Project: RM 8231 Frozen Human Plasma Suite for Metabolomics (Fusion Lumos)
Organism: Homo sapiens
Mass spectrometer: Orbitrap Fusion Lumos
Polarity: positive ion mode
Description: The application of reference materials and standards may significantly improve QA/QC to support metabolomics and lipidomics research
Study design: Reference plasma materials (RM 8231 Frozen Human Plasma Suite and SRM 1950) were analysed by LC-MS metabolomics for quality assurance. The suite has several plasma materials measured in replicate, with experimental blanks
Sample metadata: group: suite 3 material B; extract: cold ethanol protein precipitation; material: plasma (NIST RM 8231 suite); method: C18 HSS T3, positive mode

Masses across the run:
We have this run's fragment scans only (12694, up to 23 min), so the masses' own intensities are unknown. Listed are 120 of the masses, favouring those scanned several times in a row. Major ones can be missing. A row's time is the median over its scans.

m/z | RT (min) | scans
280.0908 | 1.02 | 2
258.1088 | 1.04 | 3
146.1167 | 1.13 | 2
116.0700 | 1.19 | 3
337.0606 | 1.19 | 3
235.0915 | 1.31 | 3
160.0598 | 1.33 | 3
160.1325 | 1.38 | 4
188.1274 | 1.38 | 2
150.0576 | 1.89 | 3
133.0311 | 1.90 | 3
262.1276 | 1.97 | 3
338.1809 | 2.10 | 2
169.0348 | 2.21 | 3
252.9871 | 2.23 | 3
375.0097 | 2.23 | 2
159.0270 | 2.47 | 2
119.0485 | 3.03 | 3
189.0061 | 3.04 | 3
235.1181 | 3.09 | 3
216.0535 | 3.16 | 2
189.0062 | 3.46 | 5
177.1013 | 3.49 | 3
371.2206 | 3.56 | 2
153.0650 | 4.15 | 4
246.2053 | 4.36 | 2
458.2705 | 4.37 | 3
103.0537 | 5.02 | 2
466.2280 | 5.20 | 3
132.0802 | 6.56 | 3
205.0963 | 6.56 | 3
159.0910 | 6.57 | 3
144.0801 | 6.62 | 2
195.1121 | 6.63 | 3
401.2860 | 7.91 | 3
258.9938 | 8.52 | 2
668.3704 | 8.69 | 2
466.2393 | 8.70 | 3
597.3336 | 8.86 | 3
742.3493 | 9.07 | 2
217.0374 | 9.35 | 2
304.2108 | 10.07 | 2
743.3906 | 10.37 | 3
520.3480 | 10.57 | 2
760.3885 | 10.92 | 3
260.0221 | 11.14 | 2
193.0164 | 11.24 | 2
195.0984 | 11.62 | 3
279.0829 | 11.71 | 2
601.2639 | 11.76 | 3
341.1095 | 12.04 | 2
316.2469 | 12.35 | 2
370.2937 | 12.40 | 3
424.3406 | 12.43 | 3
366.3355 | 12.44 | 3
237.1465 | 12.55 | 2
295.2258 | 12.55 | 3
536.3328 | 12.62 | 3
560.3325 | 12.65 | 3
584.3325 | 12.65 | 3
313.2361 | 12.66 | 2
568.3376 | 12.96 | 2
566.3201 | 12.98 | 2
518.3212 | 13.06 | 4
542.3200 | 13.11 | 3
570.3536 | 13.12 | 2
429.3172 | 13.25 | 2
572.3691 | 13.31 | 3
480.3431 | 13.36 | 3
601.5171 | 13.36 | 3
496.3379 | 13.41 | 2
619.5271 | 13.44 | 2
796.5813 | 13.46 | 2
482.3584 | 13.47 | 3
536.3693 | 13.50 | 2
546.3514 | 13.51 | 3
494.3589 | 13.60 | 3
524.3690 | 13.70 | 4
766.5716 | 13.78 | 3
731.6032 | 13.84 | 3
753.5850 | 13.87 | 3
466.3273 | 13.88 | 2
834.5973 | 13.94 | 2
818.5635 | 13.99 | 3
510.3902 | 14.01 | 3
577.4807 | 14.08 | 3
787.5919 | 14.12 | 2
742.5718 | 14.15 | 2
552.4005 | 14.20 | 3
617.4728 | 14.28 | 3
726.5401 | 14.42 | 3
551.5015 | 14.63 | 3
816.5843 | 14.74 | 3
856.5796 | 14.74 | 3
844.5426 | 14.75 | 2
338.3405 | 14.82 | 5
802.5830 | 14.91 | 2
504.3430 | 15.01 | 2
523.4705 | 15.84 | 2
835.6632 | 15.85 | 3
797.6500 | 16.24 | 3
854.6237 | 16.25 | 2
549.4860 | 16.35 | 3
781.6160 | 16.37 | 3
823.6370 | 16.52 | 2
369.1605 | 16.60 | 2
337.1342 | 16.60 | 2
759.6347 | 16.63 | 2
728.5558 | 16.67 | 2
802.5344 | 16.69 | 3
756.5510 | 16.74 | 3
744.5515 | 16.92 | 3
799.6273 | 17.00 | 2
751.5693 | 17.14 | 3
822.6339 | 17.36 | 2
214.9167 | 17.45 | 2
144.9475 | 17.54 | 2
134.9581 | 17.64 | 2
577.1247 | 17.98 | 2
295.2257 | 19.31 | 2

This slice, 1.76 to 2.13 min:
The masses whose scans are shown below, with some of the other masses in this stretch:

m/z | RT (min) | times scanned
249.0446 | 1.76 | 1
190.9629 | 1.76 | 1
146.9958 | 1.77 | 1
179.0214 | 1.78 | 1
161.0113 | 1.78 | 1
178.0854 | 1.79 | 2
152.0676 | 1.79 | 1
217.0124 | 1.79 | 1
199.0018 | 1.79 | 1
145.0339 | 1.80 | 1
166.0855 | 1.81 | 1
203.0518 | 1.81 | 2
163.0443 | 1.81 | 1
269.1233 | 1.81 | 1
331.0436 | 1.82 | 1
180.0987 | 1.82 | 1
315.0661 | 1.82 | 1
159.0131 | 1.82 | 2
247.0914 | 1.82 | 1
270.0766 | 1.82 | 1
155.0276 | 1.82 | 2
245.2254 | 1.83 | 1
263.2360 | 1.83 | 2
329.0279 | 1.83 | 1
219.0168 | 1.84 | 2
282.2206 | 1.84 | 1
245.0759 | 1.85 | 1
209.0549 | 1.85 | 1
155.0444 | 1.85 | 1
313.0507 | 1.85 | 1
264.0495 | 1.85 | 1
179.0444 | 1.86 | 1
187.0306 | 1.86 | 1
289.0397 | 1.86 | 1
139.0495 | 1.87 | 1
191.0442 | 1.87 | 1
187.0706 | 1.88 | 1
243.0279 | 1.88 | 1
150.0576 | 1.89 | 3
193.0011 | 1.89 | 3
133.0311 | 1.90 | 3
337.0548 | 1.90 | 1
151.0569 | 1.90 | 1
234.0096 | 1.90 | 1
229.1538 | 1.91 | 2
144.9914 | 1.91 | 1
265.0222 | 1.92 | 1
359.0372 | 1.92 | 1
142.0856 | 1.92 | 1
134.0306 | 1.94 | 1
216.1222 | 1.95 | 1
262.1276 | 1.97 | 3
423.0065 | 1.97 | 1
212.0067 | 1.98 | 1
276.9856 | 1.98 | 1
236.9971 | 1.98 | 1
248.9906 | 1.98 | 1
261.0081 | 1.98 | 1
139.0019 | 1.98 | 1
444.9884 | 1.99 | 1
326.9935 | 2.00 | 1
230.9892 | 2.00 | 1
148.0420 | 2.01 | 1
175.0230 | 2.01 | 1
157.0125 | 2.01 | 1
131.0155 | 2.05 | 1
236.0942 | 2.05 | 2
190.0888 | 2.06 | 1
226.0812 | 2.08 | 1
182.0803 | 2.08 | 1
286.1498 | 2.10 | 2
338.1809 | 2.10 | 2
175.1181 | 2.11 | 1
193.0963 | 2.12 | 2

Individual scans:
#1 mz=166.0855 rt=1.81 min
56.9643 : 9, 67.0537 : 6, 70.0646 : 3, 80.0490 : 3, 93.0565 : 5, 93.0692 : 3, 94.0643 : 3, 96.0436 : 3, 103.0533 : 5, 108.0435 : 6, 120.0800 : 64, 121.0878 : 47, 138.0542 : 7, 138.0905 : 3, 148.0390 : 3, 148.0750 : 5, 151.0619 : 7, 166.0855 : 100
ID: Likely formula C9H11NO2 ([M+H]+, ion C9H12NO2+). (p = 0.98). Likely class: Pyridines and derivatives.
Peak formulas, by exact mass:
67.0537 C5H7+ (loss of C4H5NO2)
80.0490 C5H6N+ (loss of C4H6O2)
93.0692 C7H9+ (loss of C2H3NO2)
94.0643 C6H8N+ (loss of C3H4O2)
96.0436 C5H6NO+ (loss of C4H6O)
103.0533 C8H7+ (loss of CH5NO2)
108.0435 C6H6NO+ (loss of C3H6O)
120.0800 C8H10N+ (loss of CH2O2)
121.0878 C8H11N+•
138.0542 C7H8NO2+ (loss of C2H4)
138.0905 C8H12NO+ (loss of CO)
148.0750 C9H10NO+ (loss of H2O)
151.0619 C8H9NO2+•
166.0855 precursor

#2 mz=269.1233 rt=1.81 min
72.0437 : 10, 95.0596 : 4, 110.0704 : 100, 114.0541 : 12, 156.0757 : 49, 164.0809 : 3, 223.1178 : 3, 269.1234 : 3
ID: C11H16N4O4, seen as [M+H]+. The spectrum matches N-Acetyl-L-carnosine, CC(=O)NCCC(=O)NC(Cc1cnc[nH]1)C(=O)O (MSI level 2). Regioisomers cannot be ruled out by MS2. Class: Organic acids and derivatives > Peptidomimetics.
Peak formulas, by exact mass:
72.0437 C3H6NO+
95.0596 C5H7N2+
110.0704 C5H8N3+ histidine immonium
114.0541 C5H8NO2+ (piece *C(=O)CCNC(C)=O)
156.0757 C6H10N3O2+ (piece *NC(Cc1cnc[nH]1)C(=O)O)
164.0809 C8H10N3O+
223.1178 C10H15N4O2+ (loss of CH2O2)
269.1234 precursor

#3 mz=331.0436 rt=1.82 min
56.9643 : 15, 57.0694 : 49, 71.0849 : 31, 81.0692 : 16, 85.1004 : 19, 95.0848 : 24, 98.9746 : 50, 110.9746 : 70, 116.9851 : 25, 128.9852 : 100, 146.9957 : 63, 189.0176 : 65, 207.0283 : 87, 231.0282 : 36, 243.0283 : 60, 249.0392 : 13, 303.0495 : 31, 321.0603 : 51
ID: Small ions: 95.0848 C7H11+, 85.1004 C6H13+, 81.0692 C6H9+, 71.0849 C5H11+, 57.0694 C4H9+. No confident formula. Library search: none.

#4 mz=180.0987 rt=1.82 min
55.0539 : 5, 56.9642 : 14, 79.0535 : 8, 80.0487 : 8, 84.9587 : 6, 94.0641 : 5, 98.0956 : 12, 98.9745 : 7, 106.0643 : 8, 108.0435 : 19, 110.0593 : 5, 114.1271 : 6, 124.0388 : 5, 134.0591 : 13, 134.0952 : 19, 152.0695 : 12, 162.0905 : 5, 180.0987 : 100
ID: Best ion formula, uncertain: C8H15NNaO2+. This ion alone may not settle the call.

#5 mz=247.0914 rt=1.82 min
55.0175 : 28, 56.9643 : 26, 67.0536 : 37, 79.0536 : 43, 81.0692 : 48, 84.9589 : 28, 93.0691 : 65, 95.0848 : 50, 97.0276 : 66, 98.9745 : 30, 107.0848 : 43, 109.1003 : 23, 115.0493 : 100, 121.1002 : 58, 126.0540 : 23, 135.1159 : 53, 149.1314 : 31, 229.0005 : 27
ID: Likely 5,6-Dihydrouridine, O=C1CCN(C2OC(CO)C(O)C2O)C(=O)N1 (C9H14N2O6, [M+H]+). (p = 0.75).
Chance of each structure for C9H14N2O6 [M+H]+:
5,6-Dihydrouridine, O=C1CCN(C2OC(CO)C(O)C2O)C(=O)N1: 75%
O=C1NCC(C2OC(CO)C(O)C2O)C(=O)N1: 3%
not listed: 22%
Peak formulas, by exact mass:
55.0175 C3H3O+
67.0536 C5H7+
79.0536 C6H7+
81.0692 C6H9+
93.0691 C7H9+
95.0848 C7H11+
97.0276 C5H5O2+
107.0848 C8H11+
109.1003 C8H13+
115.0493 C4H7N2O2+ (piece *N1CCC(=O)NC1=O)
126.0540 C6H8NO2+

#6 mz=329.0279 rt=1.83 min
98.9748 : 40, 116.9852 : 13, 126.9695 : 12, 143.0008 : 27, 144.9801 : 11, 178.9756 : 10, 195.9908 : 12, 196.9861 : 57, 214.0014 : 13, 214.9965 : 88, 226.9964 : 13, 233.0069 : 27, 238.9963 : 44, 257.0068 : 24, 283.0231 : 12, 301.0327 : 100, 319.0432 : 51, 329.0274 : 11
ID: Reads as metal adduct ion. (p = 0.74)

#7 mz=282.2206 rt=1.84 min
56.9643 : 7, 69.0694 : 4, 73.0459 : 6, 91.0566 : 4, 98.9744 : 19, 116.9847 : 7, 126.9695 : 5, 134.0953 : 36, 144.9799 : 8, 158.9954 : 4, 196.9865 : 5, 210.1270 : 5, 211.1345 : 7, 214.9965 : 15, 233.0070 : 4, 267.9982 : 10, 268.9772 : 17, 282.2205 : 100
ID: Best ion formula, uncertain: C20H28N+.

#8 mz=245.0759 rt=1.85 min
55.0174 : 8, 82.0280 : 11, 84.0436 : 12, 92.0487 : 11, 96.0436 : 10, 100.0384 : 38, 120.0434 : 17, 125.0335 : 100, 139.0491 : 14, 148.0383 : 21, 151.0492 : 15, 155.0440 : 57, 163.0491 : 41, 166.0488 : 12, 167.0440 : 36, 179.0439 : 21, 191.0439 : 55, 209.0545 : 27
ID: Formula C9H12N2O6, ion [M+H]+. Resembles Pseudouridine (c1(=O)[nH]cc(C2OC(CO)C(O)C2O)c(=O)[nH]1) but not peak for peak; possibly an isomer. Class: Nucleoside and nucleotide analogues.
Peak formulas, by exact mass:
55.0174 C3H3O+
82.0280 C4H4NO+
84.0436 C4H6NO+
92.0487 C6H6N+
96.0436 C5H6NO+
120.0434 C7H6NO+
125.0335 C5H5N2O2+
139.0491 C6H7N2O2+
148.0383 C8H6NO2+
151.0492 C7H7N2O2+ (loss of C2H6O4)
155.0440 C6H7N2O3+ (loss of C3H6O3)
163.0491 C8H7N2O2+
166.0488 C8H8NO3+ (loss of CH5NO3)
167.0440 C7H7N2O3+ (loss of C2H6O3)
179.0439 C8H7N2O3+
191.0439 C9H7N2O3+ (loss of 3 H2O)

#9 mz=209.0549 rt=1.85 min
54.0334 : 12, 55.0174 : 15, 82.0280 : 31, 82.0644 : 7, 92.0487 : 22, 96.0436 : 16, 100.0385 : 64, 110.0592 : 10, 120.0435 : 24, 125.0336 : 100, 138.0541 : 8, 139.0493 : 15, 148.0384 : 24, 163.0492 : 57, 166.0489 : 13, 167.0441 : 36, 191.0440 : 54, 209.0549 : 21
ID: Appears at about the same time as scan 8, and together they fit one molecule, C9H12N2O6, as [M+H]+ there and [M+H-2H2O]+ here. That would make the ion C9H9N2O4+.
Peak formulas, by exact mass:
54.0334 C3H4N+
55.0174 C3H3O+
82.0280 C4H4NO+
92.0487 C6H6N+
96.0436 C5H6NO+
100.0385 C4H6NO2+
110.0592 C6H8NO+ (loss of C3HNO3)
120.0435 C7H6NO+ (loss of C2H3NO3)
125.0336 C5H5N2O2+ (loss of C4H4O2)
138.0541 C7H8NO2+ (loss of C2HNO2)
139.0493 C6H7N2O2+ (loss of C3H2O2)
148.0384 C8H6NO2+ (loss of CH3NO2)
163.0492 C8H7N2O2+ (loss of CH2O2)
166.0489 C8H8NO3+ (loss of HNCO)
167.0441 C7H7N2O3+ (loss of C2H2O)
191.0440 C9H7N2O3+ (loss of H2O)
209.0549 precursor

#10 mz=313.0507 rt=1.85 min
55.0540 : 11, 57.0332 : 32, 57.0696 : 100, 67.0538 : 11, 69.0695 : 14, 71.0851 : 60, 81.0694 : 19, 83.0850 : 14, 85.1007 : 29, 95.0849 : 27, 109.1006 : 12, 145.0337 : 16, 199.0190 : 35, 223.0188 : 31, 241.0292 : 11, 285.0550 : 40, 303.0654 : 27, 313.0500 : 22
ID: Best ion formula, uncertain: C12H14ClN4O2S+. This spectrum alone may not be enough to confirm it. (p = 0.66).
Chance of each structure for C12H13ClN4O2S [M+H]+:
Cc1cc(C)nc(NS(=O)(=O)c2ccc(N)c(Cl)c2)n1: 39%
Cc1cc(C)nc(NS(=O)(=O)c2ccc(N)cc2Cl)n1: 3%
not listed: 58%
Peak formulas, by exact mass:
55.0540 C4H7+
57.0332 C3H5O+
57.0696 C4H9+
67.0538 C5H7+
69.0695 C5H9+
71.0851 C5H11+
81.0694 C6H9+
83.0850 C6H11+
95.0849 C7H11+
109.1006 C8H13+
241.0292 C9H10ClN4S+ (loss of C3H4O2)
285.0550 C11H14ClN4OS+ (loss of CO)
313.0500 precursor

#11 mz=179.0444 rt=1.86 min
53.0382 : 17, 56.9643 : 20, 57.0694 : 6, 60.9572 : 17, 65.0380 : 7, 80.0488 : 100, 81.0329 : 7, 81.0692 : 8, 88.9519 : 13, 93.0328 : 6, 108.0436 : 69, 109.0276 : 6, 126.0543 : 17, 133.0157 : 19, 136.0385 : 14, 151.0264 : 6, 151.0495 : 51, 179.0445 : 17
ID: Best ion formula, uncertain: C8H7N2O3+. (p = 0.78).
Chance of each structure for C8H8N2O4 [M+H-H2O]+:
4-(2,4-dioxo-1H-pyrimidin-5-yl)but-3-enoic acid, O=C(O)CC=Cc1c[nH]c(=O)[nH]c1=O: 10%
not listed: 90%
Peak formulas, by exact mass:
53.0382 C4H5+
65.0380 C5H5+
80.0488 C5H6N+ (loss of C3HNO3)
81.0329 C5H5O+ (loss of C3H2N2O2)
93.0328 C6H5O+ (loss of C2H2N2O2)
108.0436 C6H6NO+ (loss of C2HNO2)
109.0276 C6H5O2+ (loss of C2H2N2O)
136.0385 C7H6NO2+ (loss of HNCO)
151.0495 C7H7N2O2+ (loss of CO)
179.0445 precursor

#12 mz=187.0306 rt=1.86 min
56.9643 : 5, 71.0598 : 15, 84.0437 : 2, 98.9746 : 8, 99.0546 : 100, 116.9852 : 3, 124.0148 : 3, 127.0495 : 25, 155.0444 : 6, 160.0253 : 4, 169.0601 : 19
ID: No confident formula. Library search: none.

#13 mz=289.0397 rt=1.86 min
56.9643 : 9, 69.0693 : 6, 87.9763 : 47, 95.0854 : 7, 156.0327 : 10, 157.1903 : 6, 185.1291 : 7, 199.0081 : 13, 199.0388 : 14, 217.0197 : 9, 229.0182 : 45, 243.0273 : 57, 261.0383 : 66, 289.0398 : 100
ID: Elutes with scan 8, and together they fit one molecule, C9H12N2O6, as [M+H]+ there and [M+2Na-H]+ here. From this scan alone: Neutral losses: C2H4O2 to 229.0182. Small ions: 69.0693 C5H9+. No confident formula. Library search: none.

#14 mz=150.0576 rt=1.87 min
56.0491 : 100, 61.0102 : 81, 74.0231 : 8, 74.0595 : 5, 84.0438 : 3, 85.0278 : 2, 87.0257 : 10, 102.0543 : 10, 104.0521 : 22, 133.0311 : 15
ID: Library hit: Methionine; C5H11NO2S; [M+H]+; CSCCC(N)C(=O)O. Class: Organic acids and derivatives / Carboxylic acids and derivatives.
Peak formulas, by exact mass:
56.0491 C3H6N+ (loss of C2H6O2S)
61.0102 C2H5S+ (loss of C3H7NO2)
74.0231 C2H4NO2+ (loss of C3H8S)
74.0595 C3H8NO+ (loss of C2H4OS)
84.0438 C4H6NO+
85.0278 C4H5O2+
87.0257 C4H7S+ (loss of CH5NO2)
102.0543 C4H8NO2+ (loss of CH4S)
104.0521 C4H10NS+ (loss of CH2O2)
133.0311 C5H9O2S+ (loss of NH3)

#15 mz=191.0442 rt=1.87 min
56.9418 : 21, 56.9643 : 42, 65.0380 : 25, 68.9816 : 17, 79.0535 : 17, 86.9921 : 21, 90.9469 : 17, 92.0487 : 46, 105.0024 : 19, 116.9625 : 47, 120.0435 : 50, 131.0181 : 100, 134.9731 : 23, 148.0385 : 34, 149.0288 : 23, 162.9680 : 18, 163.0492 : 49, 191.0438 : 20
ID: Best ion formula, uncertain: C9H7N2O3+. Much of the strong signal is not assigned to this ion.

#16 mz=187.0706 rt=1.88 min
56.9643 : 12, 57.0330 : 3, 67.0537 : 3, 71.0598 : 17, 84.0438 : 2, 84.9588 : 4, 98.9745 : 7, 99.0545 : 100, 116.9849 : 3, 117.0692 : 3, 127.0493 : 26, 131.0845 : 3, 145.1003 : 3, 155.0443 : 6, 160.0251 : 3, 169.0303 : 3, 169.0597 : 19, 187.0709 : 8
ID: Likely formula C7H10N2O4 ([M+H]+, ion C7H11N2O4+). (p = 0.80).
Chance of each structure for C7H10N2O4 [M+H]+:
aspartyl-alanyl-diketopiperazine, CC1NC(=O)C(CC(=O)O)NC1=O: 6%
2-[(2S)-1-methyl-3,6-dioxopiperazin-2-yl]acetic acid, CN1C(=O)CNC(=O)C1CC(=O)O: 5%
not listed: 89%
Peak formulas, by exact mass:
71.0598 C3H7N2+
99.0545 C4H7N2O+ (loss of C3H4O3)
127.0493 C5H7N2O2+ (loss of C2H4O2)
155.0443 C6H7N2O3+ (loss of CH4O)
169.0597 C7H9N2O3+ (loss of H2O)
187.0709 precursor

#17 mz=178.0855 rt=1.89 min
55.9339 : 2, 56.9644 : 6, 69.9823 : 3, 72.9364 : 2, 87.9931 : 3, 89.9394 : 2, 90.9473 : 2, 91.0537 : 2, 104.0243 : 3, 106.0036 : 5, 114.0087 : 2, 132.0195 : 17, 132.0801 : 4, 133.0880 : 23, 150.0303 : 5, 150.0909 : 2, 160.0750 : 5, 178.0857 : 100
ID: Likely formula C10H11NO2 ([M+H]+, ion C10H12NO2+). (p = 0.90).
Chance of each structure for C10H11NO2 [M+H]+:
2-(6,7-dihydro-5H-cyclopenta[b]pyridin-3-yl)acetic acid, O=C(O)Cc1cnc2c(c1)CCC2: 24%
2-(6-cyclopropyl-3-pyridinyl)acetic acid, O=C(O)Cc1ccc(C2CC2)nc1: 6%
not listed: 70%
Peak formulas, by exact mass:
91.0537 C7H7+ (loss of C3H5NO2)
104.0243 C7H4O+•
132.0801 C9H10N+ (loss of CH2O2)
150.0909 C9H12NO+ (loss of CO)
160.0750 C10H10NO+ (loss of H2O)
178.0857 precursor

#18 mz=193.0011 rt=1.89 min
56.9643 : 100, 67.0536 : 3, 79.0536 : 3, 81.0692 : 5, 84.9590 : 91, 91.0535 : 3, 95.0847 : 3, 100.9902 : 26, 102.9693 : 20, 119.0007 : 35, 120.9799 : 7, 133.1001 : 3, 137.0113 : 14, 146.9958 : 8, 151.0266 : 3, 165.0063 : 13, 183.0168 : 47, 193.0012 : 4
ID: Reads as calcium adduct ion (CaC4H9O6+). (p = 0.77)

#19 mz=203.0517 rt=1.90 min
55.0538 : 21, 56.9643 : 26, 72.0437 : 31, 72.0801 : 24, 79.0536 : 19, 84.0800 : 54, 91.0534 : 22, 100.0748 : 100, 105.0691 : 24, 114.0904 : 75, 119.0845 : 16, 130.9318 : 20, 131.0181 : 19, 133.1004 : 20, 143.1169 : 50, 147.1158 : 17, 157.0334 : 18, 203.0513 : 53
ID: Small ions: 105.0691 C8H9+, 91.0534 C7H7+, 79.0536 C6H7+, 72.0437 C3H6NO+. No confident formula. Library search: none.

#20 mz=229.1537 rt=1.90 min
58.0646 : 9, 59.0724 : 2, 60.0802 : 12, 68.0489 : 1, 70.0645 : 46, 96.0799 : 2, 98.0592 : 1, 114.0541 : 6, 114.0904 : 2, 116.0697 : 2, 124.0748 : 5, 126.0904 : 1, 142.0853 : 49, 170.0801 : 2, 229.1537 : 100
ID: Likely Tmap, CC(C(=O)N1CCCC1C(=O)[O-])[N+](C)(C)C (C11H21N2O3, [M]+). (p = 0.70). Likely class: Carboxylic acids and derivatives.
Chance of each structure for C11H20N2O3 [M]+:
Tmap, CC(C(=O)N1CCCC1C(=O)[O-])[N+](C)(C)C: 70%
not listed: 30%
Peak formulas, by exact mass:
58.0646 C3H8N+
60.0802 C3H10N+ protonated trimethylamine
70.0645 C4H8N+ pyrrolinium (proline/pyrrolidine immonium)
114.0541 C5H8NO2+
114.0904 C6H12NO+
124.0748 C7H10NO+
142.0853 C7H12NO2+ (loss of C4H9NO)
170.0801 C8H12NO3+ (loss of C3H9N)
229.1537 precursor

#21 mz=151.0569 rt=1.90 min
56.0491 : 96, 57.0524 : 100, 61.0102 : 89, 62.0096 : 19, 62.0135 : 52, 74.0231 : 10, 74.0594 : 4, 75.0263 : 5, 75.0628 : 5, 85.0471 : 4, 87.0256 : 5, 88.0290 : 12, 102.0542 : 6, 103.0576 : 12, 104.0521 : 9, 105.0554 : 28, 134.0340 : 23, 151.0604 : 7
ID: Small ions: 74.0231 C2H4NO2+, 56.0491 C3H6N+. No confident formula. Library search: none.

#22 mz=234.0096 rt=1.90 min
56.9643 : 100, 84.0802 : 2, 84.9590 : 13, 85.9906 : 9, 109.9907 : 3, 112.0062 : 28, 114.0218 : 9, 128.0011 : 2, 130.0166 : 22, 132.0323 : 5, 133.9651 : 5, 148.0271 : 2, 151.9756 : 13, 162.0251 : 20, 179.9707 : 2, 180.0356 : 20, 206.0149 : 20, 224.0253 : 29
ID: Reads as calcium adduct ion (CaC6H12NO4S+). (p = 0.64)

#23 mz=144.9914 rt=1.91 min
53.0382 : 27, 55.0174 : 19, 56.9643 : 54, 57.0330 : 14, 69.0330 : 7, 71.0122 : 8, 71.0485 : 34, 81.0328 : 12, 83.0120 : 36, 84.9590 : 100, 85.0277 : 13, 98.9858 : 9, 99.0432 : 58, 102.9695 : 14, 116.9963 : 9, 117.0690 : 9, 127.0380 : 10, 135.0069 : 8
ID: Small ions: 83.0120 C4H3O2+, 71.0122 C3H3O2+. No confident formula. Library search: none.

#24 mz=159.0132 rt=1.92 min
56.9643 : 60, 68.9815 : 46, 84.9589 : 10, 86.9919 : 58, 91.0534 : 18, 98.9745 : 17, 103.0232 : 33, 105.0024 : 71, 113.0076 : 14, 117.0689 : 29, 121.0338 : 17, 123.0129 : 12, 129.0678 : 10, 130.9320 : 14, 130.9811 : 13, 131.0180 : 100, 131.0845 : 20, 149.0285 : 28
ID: Reads as magnesium adduct ion (MgC4H7O5+). (p = 0.57)

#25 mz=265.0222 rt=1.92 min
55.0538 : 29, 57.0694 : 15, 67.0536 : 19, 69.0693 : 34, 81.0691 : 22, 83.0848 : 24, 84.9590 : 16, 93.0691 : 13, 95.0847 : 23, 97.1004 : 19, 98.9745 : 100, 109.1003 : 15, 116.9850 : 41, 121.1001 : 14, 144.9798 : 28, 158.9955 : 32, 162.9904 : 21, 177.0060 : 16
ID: Reads as calcium adduct ion (CaC7H13O8+). This scan alone may not settle the call. (p = 0.90)

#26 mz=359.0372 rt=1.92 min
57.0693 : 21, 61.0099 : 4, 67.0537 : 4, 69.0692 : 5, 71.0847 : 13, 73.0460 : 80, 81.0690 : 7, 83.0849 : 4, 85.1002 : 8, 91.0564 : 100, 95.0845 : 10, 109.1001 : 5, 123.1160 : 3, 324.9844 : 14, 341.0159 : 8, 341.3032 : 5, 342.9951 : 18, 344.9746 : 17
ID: Small ions: 109.1001 C8H13+, 95.0845 C7H11+, 85.1002 C6H13+, 81.0690 C6H9+, 71.0847 C5H11+, 57.0693 C4H9+. No confident formula. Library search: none.

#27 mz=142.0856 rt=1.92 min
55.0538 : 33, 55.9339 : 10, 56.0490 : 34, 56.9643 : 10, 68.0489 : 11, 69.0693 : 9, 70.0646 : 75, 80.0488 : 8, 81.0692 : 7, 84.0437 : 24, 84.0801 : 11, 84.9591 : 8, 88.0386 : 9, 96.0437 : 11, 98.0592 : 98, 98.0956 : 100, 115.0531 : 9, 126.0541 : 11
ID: The ion is C7H12NO2+. Possibly formed in the source. (p = 0.94).
Peak formulas, by exact mass:
55.0538 C4H7+ (loss of C3H5NO2)
56.0490 C3H6N+ (loss of C4H6O2)
68.0489 C4H6N+ (loss of C3H6O2)
69.0693 C5H9+ (loss of C2H3NO2)
70.0646 C4H8N+ (loss of C3H4O2)
80.0488 C5H6N+ (loss of C2H6O2)
81.0692 C6H9+ (loss of CH3NO2)
84.0437 C4H6NO+ (loss of C3H6O)
84.0801 C5H10N+ (loss of C2H2O2)
88.0386 C3H6NO2+ (loss of C4H6)
96.0437 C5H6NO+ (loss of C2H6O)
98.0592 C5H8NO+ (loss of C2H4O)
98.0956 C6H12N+ (loss of CO2)
126.0541 C6H8NO2+ (loss of CH4)

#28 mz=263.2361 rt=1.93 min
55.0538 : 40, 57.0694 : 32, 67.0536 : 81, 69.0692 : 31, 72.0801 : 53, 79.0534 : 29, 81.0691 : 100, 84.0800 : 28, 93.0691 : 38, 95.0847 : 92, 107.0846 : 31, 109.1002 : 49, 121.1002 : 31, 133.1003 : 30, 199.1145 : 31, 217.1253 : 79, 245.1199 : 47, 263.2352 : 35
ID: Small ions: 133.1003 C10H13+, 121.1002 C9H13+, 109.1002 C8H13+, 107.0846 C8H11+, 95.0847 C7H11+, 93.0691 C7H9+, 81.0691 C6H9+, 79.0534 C6H7+, 69.0692 C5H9+, 67.0536 C5H7+, 57.0694 C4H9+, 55.0538 C4H7+. No confident formula. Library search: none.

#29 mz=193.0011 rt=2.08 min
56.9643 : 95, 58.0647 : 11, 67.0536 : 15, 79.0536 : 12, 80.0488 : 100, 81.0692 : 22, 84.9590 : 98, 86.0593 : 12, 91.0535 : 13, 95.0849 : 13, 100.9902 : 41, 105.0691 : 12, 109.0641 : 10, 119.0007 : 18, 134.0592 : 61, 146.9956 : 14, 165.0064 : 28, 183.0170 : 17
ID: Reads as calcium adduct ion (CaC4H9O6+). (p = 0.77)

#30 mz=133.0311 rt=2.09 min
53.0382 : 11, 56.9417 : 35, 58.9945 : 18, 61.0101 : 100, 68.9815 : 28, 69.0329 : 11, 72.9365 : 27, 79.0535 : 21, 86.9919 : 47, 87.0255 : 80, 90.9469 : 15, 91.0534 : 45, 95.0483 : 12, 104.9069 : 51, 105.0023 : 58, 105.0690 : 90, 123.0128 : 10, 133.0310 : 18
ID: This mass peaks at the same time as that of scan 14, and the two masses fit one molecule, C5H11NO2S, as [M+H]+ there and [M+H-NH3]+ here. That would make the ion C5H9O2S+.

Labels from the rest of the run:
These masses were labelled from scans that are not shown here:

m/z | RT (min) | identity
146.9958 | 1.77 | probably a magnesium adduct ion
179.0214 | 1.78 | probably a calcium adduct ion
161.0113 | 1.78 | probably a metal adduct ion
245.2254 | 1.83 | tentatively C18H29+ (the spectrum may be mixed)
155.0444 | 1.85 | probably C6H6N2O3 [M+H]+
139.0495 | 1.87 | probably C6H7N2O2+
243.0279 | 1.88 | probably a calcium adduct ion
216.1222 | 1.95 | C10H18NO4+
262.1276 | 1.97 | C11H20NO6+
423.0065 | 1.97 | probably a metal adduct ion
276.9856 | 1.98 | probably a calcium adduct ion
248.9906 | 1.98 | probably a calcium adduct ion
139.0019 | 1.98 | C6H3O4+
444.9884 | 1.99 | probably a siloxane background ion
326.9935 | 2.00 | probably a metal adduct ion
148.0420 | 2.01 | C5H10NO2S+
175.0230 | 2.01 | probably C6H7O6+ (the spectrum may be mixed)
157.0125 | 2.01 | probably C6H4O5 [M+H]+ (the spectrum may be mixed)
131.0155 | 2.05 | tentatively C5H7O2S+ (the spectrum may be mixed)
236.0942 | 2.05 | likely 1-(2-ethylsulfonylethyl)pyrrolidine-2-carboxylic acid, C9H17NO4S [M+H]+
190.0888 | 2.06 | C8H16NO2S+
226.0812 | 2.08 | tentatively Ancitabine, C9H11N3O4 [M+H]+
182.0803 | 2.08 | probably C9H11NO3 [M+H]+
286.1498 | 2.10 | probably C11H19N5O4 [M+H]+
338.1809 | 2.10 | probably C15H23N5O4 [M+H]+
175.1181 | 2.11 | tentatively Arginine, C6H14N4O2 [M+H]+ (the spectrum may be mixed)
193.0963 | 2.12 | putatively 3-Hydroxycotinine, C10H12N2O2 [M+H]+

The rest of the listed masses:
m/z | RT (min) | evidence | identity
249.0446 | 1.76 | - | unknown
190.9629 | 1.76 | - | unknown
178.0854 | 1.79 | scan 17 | probably C10H11NO2 [M+H]+
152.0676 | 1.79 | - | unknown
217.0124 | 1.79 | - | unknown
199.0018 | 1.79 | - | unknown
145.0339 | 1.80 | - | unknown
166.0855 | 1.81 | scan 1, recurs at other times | probably C9H11NO2 [M+H]+ (perhaps background, or a peak's tail)
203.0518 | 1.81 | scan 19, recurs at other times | unknown (perhaps background, or a peak's tail)
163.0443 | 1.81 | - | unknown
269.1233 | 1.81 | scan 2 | putatively N-Acetyl-L-carnosine, C11H16N4O4 [M+H]+
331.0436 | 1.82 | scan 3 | unknown
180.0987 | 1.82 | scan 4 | tentatively C8H15NNaO2+
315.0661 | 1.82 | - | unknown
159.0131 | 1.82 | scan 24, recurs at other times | probably a magnesium adduct ion (perhaps background, or a peak's tail)
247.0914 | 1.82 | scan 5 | likely 5,6-Dihydrouridine, C9H14N2O6 [M+H]+
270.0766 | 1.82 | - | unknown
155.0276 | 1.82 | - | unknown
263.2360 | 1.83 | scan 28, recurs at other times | unknown (perhaps background, or a peak's tail)
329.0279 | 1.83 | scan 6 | probably a metal adduct ion
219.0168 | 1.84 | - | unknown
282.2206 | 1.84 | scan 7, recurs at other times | tentatively C20H28N+ (perhaps background, or a peak's tail)
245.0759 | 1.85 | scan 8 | tentatively Pseudouridine or an isomer, C9H12N2O6 [M+H]+
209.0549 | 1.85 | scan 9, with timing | probably [M+H-2H2O]+ of the molecule that gives 245.0759 (tentatively Pseudouridine or an isomer)
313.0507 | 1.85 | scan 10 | tentatively C12H14ClN4O2S+
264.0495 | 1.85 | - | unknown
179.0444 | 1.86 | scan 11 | tentatively C8H7N2O3+
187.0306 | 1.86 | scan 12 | unknown
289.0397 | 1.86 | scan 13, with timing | probably [M+2Na-H]+ of the molecule that gives 245.0759 (tentatively Pseudouridine or an isomer)
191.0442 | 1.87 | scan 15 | tentatively C9H7N2O3+ (the spectrum may be mixed)
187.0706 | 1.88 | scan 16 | probably C7H10N2O4 [M+H]+
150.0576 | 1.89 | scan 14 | putatively Methionine, C5H11NO2S [M+H]+
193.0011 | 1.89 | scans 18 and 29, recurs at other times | probably a calcium adduct ion (perhaps background, or a peak's tail)
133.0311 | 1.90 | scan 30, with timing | probably [M+H-NH3]+ of the molecule that gives 150.0576 (putatively Methionine)
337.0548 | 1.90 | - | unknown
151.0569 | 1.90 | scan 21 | unknown
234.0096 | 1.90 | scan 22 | probably a calcium adduct ion
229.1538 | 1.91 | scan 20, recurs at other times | likely Tmap, C11H21N2O3 [M]+ (perhaps background, or a peak's tail)
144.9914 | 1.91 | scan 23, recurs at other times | unknown (perhaps background, or a peak's tail)
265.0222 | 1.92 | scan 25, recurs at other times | probably a calcium adduct ion (perhaps background, or a peak's tail)
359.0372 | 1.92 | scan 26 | unknown
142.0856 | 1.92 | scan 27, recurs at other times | C7H12NO2+ (perhaps background, or a peak's tail)
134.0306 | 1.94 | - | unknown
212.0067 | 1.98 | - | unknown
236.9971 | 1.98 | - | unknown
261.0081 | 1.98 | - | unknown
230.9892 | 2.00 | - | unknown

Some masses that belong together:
- At 1.85 min, 3 masses probably come from one molecule, tentatively Pseudouridine or an isomer (C9H12N2O6): 245.0759 [M+H]+, 209.0549 [M+H-2H2O]+ and 289.0397 [M+2Na-H]+.
- At 1.89 min, 2 masses probably come from one molecule, putatively Methionine (C5H11NO2S): 150.0576 [M+H]+ and 133.0311 [M+H-NH3]+.